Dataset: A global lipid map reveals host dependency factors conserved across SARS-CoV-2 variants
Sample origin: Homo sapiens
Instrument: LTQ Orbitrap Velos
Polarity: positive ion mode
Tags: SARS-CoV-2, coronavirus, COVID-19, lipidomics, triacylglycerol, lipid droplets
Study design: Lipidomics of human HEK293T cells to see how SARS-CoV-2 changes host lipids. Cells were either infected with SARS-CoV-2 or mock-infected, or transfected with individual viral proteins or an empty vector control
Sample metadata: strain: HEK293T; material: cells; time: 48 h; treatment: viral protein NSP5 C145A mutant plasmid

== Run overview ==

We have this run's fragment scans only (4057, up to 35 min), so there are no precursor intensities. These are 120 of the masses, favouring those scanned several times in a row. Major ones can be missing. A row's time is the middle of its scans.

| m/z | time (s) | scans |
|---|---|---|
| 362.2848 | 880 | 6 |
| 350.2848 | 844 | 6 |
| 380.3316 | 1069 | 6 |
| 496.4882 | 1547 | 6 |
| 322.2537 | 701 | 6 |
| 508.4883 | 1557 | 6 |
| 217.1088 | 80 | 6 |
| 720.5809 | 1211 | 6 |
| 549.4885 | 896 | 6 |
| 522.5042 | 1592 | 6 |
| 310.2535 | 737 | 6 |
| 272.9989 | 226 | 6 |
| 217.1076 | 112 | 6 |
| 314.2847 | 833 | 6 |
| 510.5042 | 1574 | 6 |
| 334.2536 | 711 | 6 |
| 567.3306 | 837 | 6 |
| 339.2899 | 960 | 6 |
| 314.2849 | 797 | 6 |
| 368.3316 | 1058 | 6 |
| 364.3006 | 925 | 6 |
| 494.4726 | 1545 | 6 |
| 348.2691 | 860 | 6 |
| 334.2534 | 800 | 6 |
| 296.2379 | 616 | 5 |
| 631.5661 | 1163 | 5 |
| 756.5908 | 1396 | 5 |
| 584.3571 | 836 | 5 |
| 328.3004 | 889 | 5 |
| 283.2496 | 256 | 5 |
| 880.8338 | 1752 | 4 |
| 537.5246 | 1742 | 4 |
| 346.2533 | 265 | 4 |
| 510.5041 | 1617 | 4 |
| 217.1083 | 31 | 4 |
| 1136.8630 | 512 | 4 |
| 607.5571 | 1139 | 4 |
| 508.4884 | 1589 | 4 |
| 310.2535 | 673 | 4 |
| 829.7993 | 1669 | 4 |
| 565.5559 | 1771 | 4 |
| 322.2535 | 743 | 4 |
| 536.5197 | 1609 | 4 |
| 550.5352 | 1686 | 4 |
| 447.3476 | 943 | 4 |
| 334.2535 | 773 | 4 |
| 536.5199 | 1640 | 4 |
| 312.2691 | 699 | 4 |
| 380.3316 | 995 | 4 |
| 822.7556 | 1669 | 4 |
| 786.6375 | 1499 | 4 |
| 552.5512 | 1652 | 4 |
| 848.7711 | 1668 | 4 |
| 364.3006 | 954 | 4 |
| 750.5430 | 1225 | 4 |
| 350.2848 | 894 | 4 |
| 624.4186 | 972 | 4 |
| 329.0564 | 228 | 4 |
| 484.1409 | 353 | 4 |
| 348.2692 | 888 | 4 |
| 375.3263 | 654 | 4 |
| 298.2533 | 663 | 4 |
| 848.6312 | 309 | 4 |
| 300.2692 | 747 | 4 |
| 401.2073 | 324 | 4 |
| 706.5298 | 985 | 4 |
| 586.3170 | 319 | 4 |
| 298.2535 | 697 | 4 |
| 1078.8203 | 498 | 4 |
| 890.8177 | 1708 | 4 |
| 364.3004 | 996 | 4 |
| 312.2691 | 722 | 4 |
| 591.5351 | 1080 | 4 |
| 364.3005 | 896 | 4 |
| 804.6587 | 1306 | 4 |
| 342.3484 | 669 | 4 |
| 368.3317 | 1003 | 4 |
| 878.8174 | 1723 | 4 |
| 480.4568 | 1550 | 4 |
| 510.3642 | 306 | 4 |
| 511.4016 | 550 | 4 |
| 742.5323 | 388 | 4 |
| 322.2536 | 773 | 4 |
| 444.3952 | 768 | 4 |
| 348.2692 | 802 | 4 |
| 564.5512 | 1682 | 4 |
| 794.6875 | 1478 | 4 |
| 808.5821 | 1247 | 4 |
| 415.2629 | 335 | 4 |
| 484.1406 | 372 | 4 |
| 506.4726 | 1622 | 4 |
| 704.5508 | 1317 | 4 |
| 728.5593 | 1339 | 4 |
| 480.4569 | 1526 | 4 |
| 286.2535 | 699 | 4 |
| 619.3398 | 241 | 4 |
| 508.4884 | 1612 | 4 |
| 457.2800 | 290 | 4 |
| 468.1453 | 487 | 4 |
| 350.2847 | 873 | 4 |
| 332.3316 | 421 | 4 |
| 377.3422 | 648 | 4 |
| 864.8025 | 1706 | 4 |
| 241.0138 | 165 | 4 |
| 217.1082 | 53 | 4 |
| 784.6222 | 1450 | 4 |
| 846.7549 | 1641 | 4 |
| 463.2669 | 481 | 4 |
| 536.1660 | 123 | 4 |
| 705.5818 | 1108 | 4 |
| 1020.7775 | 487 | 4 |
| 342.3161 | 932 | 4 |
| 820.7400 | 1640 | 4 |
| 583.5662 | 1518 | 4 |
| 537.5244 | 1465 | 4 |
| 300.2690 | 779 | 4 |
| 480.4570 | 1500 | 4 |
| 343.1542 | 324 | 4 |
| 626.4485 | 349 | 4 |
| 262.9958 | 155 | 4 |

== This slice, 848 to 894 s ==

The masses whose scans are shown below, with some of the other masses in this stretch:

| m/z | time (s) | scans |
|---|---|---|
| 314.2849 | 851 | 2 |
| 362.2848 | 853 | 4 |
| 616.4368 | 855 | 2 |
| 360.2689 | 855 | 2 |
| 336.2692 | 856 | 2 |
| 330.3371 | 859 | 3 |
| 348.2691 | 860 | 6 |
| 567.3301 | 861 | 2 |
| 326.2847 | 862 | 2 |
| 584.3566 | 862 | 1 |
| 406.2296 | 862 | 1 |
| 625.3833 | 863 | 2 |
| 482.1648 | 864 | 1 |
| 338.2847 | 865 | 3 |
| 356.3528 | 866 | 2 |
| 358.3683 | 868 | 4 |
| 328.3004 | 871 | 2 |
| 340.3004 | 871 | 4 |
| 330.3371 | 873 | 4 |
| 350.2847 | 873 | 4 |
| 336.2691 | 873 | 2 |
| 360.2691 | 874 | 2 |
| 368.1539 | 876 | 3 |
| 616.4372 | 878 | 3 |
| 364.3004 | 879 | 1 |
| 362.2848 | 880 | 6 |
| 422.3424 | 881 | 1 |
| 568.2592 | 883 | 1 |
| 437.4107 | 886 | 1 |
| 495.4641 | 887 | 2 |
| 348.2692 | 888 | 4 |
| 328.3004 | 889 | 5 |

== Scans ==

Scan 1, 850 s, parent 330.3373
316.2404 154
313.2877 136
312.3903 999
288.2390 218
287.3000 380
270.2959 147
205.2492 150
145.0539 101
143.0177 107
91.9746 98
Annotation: Ion formula probably C20H44NO2+. Some main peaks are unassigned, so the spectrum may be mixed.

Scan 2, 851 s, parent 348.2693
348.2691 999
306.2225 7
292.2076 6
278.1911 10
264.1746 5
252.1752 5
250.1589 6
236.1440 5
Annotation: Ion formula C25H34N+; adduct and structure open. Estimated probability 0.99.
Peak formulas, by exact mass:
  m/z 236.1440 C17H18N+
  m/z 250.1589 C18H20N+
  m/z 252.1752 C18H22N+
  m/z 264.1746 C19H22N+
  m/z 278.1911 C20H24N+
  m/z 292.2076 C21H26N+
  m/z 306.2225 C22H28N+
  m/z 348.2691 C25H34N+ precursor

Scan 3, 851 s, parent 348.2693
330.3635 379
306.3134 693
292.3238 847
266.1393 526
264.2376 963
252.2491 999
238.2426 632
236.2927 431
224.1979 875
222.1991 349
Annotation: Ion formula C25H34N+; adduct and structure open. A better scan would help confirm this. Some main peaks are unassigned, so the spectrum may be mixed.

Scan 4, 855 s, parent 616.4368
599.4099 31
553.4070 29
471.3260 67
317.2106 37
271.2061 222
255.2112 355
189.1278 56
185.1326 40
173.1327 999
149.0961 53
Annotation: Ion C40H58NO4+, likely [M+NH4]+ of C40H54O4; structure open. Estimated probability 0.92. Likely class: Prenol lipids.
Peak formulas, by exact mass:
  m/z 149.0961 C10H13O+
  m/z 173.1327 C13H17+
  m/z 185.1326 C14H17+
  m/z 189.1278 C13H17O+
  m/z 255.2112 C19H27+
  m/z 271.2061 C19H27O+
  m/z 471.3260 C33H43O2+

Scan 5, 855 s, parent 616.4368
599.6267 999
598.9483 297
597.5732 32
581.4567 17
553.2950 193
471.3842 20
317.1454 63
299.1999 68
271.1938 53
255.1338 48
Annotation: Ion formula C40H58NO4+; adduct and structure open. A better scan would help confirm this. Some main peaks are unassigned, so the spectrum may be mixed.

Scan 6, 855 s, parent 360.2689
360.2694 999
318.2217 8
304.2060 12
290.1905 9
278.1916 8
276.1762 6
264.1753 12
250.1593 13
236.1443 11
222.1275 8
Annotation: Ion formula C26H34N+; adduct and structure open. Estimated probability 1.00.
Peak formulas, by exact mass:
  m/z 222.1275 C16H16N+
  m/z 236.1443 C17H18N+
  m/z 250.1593 C18H20N+
  m/z 264.1753 C19H22N+
  m/z 276.1762 C20H22N+
  m/z 278.1916 C20H24N+
  m/z 290.1905 C21H24N+
  m/z 304.2060 C22H26N+
  m/z 318.2217 C23H28N+
  m/z 360.2694 C26H34N+ precursor

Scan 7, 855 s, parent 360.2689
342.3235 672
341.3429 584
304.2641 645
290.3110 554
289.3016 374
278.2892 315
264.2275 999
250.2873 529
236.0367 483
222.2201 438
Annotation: Ion formula C26H34N+; adduct and structure open. A better scan would help confirm this. Some main peaks are unassigned, so the spectrum may be mixed.

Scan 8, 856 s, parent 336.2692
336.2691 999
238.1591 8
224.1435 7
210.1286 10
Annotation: Ion formula C24H34N+; adduct and structure open. Estimated probability 1.00.
Peak formulas, by exact mass:
  m/z 210.1286 C15H16N+
  m/z 224.1435 C16H18N+
  m/z 238.1591 C17H20N+
  m/z 336.2691 C24H34N+ precursor

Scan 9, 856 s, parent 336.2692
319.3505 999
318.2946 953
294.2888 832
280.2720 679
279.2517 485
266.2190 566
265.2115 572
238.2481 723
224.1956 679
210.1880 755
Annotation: Ion formula C24H34N+; adduct and structure open. A better scan would help confirm this. Some main peaks are unassigned, so the spectrum may be mixed.

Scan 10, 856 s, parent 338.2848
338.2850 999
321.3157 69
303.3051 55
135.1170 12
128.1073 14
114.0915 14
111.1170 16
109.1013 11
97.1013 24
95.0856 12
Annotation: Small ions: 135.1170 C10H15+, 128.1073 C7H14NO+, 114.0915 C6H12NO+, 111.1170 C8H15+, 109.1013 C8H13+, 97.1013 C7H13+, 95.0856 C7H11+.

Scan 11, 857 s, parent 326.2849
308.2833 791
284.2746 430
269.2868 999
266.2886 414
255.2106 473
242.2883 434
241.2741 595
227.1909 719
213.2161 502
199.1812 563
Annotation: Ion formula probably C23H36N+. A better scan would help confirm this. Some main peaks are unassigned, so the spectrum may be mixed.

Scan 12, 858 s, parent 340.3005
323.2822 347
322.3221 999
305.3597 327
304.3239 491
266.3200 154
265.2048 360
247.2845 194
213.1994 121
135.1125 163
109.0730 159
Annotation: Ion formula probably C24H38N+. A better scan would help confirm this. Some main peaks are unassigned, so the spectrum may be mixed.

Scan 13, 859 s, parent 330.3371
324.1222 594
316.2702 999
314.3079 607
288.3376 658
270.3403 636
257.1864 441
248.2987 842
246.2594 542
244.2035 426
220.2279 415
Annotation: Ion formula probably C20H44NO2+. Some main peaks are unassigned, so the spectrum may be mixed.

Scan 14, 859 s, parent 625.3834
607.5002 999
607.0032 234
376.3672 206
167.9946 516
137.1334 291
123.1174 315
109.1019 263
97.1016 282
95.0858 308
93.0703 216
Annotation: Small ions: 123.1174 C9H15+, 109.1019 C8H13+, 97.1016 C7H13+, 95.0858 C7H11+, 93.0703 C7H9+.

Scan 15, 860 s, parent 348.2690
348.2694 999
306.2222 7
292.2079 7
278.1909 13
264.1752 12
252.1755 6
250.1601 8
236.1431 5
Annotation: Ion formula C25H34N+; adduct and structure open. Estimated probability 0.99.
Peak formulas, by exact mass:
  m/z 236.1431 C17H18N+
  m/z 250.1601 C18H20N+
  m/z 252.1755 C18H22N+
  m/z 264.1752 C19H22N+
  m/z 278.1909 C20H24N+
  m/z 306.2222 C22H28N+
  m/z 348.2694 C25H34N+ precursor

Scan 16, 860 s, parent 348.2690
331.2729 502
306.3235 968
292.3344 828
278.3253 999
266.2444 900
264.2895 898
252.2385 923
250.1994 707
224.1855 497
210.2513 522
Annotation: Ion formula C25H34N+; adduct and structure open. A better scan would help confirm this. Some main peaks are unassigned, so the spectrum may be mixed.

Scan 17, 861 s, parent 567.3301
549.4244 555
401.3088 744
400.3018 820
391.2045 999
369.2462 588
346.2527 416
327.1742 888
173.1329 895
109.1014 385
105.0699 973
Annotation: Ion formula probably C29H52KO8+. Another ion of the same compound would help confirm this.

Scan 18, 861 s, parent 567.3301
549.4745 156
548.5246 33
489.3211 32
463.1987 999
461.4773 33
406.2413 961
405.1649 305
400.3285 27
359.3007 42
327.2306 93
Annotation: Ion formula probably C29H52KO8+. Another ion of the same compound would help confirm this. Some main peaks are unassigned, so the spectrum may be mixed.

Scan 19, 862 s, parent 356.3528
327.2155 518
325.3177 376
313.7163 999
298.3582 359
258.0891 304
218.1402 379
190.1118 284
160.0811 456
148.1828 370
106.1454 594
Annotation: Ion formula probably C22H46NO2+. Some main peaks are unassigned, so the spectrum may be mixed.

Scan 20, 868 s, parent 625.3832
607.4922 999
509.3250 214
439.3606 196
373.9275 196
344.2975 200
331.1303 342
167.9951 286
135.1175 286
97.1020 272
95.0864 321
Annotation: Small ions: 135.1175 C10H15+, 97.1020 C7H13+.

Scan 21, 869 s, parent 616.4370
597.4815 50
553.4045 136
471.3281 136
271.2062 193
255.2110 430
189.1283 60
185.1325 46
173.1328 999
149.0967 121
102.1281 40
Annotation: Ion C40H58NO4+, likely [M+NH4]+ of C40H54O4; structure open. Estimated probability 0.91. Likely class: Prenol lipids.
Peak formulas, by exact mass:
  m/z 149.0967 C10H13O+
  m/z 173.1328 C13H17+
  m/z 185.1325 C14H17+
  m/z 189.1283 C13H17O+
  m/z 255.2110 C19H27+
  m/z 271.2062 C19H27O+
  m/z 471.3281 C33H43O2+
  m/z 553.4045 C39H53O2+

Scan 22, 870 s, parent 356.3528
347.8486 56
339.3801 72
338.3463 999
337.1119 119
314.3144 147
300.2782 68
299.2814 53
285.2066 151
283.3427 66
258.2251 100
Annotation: Ion formula probably C22H46NO2+.

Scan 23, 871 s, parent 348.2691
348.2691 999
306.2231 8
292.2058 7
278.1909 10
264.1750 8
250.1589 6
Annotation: Ion formula C25H34N+; adduct and structure open. Estimated probability 0.99.
Peak formulas, by exact mass:
  m/z 250.1589 C18H20N+
  m/z 264.1750 C19H22N+
  m/z 278.1909 C20H24N+
  m/z 292.2058 C21H26N+
  m/z 306.2231 C22H28N+
  m/z 348.2691 C25H34N+ precursor

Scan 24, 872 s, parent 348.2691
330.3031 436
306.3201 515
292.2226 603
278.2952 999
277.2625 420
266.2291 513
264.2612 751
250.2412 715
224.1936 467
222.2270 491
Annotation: Ion formula C25H34N+; adduct and structure open. A better scan would help confirm this. Some main peaks are unassigned, so the spectrum may be mixed.

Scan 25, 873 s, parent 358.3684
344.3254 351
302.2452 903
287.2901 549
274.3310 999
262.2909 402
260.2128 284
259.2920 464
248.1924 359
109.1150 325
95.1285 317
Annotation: Ion formula probably C22H48NO2+. Some main peaks are unassigned, so the spectrum may be mixed.

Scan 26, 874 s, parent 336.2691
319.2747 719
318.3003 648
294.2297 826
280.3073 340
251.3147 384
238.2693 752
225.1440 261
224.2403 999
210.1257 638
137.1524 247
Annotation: Not annotated.

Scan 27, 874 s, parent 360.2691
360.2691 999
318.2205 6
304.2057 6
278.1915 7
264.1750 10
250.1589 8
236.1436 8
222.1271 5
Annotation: Ion C26H34N+, likely [M+H]+ of C26H33N; structure open. Estimated probability 0.85.
Peak formulas, by exact mass:
  m/z 222.1271 C16H16N+
  m/z 236.1436 C17H18N+
  m/z 250.1589 C18H20N+
  m/z 264.1750 C19H22N+
  m/z 278.1915 C20H24N+
  m/z 304.2057 C22H26N+
  m/z 360.2691 C26H34N+ precursor

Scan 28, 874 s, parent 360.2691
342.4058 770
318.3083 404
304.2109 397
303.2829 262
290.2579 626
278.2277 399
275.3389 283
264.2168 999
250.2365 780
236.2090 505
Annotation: Ion formula C26H34N+; adduct and structure open. A better scan would help confirm this. Some main peaks are unassigned, so the spectrum may be mixed.

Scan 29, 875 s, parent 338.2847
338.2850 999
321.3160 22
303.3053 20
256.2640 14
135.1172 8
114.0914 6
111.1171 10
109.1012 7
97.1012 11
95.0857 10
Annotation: Small ions: 135.1172 C10H15+, 114.0914 C6H12NO+, 111.1171 C8H15+, 109.1012 C8H13+, 97.1012 C7H13+, 95.0857 C7H11+.

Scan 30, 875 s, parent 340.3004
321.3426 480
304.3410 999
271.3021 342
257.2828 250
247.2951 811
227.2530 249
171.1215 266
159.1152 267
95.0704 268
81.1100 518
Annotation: Ion formula C24H38N+; adduct and structure open. A better scan would help confirm this. Some main peaks are unassigned, so the spectrum may be mixed.

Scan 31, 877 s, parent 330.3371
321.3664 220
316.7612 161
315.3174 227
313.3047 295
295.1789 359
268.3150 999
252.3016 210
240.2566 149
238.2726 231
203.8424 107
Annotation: Ion formula probably C20H44NO2+.

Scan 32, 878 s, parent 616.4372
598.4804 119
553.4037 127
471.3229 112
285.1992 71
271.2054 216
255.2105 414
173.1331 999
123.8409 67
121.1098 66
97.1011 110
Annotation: Small ions: 173.1331 C13H17+, 97.1011 C7H13+.

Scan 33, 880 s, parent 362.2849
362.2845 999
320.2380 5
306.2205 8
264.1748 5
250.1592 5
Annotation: Ion formula C26H36N+; adduct and structure open. Estimated probability 1.00.
Peak formulas, by exact mass:
  m/z 250.1592 C18H20N+
  m/z 264.1748 C19H22N+
  m/z 320.2380 C23H30N+
  m/z 362.2845 C26H36N+ precursor

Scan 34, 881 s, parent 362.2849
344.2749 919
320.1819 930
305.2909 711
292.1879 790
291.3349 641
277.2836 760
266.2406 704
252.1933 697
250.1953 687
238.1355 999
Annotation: Ion formula C26H36N+; adduct and structure open. A better scan would help confirm this. Some main peaks are unassigned, so the spectrum may be mixed.

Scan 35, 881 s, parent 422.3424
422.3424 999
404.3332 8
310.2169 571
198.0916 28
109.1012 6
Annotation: Ion C29H44NO+, likely [M+H]+ of C29H43NO; structure open. Estimated probability 0.76.
Peak formulas, by exact mass:
  m/z 198.0916 C13H12NO+
  m/z 310.2169 C21H28NO+
  m/z 422.3424 C29H44NO+ precursor
Ranked candidates for C29H43NO [M+H]+:
  5-[2-(4-ethylcyclohexyl)ethyl]-2-(4-octoxyphenyl)pyridine, CCCCCCCCOc1ccc(-c2ccc(CCC3CCC(CC)CC3)cn2)cc1, p=6%
  2-[4-[2-(3-ethylcyclohexyl)ethyl]phenyl]-5-octoxypyridine, CCCCCCCCOc1ccc(-c2ccc(CCC3CCCC(CC)C3)cc2)nc1, p=3%
  2-[4-[2-(4-ethylcyclohexyl)ethyl]phenyl]-5-octoxypyridine, CCCCCCCCOc1ccc(-c2ccc(CCC3CCC(CC)CC3)cc2)nc1, p=3%
  not listed, p=88%

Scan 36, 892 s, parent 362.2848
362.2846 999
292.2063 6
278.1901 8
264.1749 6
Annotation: Ion formula C26H36N+; adduct and structure open. Estimated probability 1.00.
Peak formulas, by exact mass:
  m/z 264.1749 C19H22N+
  m/z 278.1901 C20H24N+
  m/z 292.2063 C21H26N+
  m/z 362.2846 C26H36N+ precursor
Ranked candidates for C26H35N [M+H]+:
  Cc1nccc2c3c4c5c(c12)CCCC5CCCCCCCC4CCCC3, p=14%
  4-[5-(3,7-dimethylocta-2,6-dienyl)-2-pentylphenyl]pyridine, CCCCCc1ccc(CC=C(C)CCC=C(C)C)cc1-c1ccncc1, p=5%
  not listed, p=81%

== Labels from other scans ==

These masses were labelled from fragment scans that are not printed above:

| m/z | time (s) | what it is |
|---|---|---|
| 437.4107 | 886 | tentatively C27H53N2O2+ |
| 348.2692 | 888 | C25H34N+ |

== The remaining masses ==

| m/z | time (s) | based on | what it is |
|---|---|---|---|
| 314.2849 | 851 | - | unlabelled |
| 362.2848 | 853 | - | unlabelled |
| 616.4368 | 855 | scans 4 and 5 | probably C40H54O4 [M+NH4]+ |
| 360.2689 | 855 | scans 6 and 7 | C26H34N+ |
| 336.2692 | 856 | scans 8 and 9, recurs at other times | C24H34N+ (perhaps background, or a peak's tail) |
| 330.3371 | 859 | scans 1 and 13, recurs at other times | tentatively C20H44NO2+ (the spectrum may be mixed) (perhaps background, or a peak's tail) |
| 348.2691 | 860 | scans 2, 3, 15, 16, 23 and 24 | C25H34N+ |
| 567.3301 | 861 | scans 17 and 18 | tentatively C29H52KO8+ |
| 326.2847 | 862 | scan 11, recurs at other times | tentatively C23H36N+ (the spectrum may be mixed) (perhaps background, or a peak's tail) |
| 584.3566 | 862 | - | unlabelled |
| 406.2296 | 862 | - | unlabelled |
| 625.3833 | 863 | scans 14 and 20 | unlabelled |
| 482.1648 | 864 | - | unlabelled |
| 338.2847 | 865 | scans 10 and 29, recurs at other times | unlabelled (perhaps background, or a peak's tail) |
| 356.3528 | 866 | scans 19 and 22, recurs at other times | tentatively C22H46NO2+ (the spectrum may be mixed) (perhaps background, or a peak's tail) |
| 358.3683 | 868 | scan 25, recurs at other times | tentatively C22H48NO2+ (the spectrum may be mixed) (perhaps background, or a peak's tail) |
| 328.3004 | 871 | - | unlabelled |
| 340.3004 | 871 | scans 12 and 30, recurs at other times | tentatively C24H38N+ (the spectrum may be mixed) (perhaps background, or a peak's tail) |
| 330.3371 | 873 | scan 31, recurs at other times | tentatively C20H44NO2+ (perhaps background, or a peak's tail) |
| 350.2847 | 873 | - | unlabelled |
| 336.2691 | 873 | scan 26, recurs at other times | unlabelled (perhaps background, or a peak's tail) |
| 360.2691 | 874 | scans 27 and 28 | probably C26H33N [M+H]+ |
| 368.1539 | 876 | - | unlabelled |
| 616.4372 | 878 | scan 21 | probably C40H54O4 [M+NH4]+ |
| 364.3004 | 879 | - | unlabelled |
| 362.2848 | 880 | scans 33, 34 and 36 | C26H36N+ |
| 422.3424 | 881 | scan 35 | probably C29H43NO [M+H]+ |
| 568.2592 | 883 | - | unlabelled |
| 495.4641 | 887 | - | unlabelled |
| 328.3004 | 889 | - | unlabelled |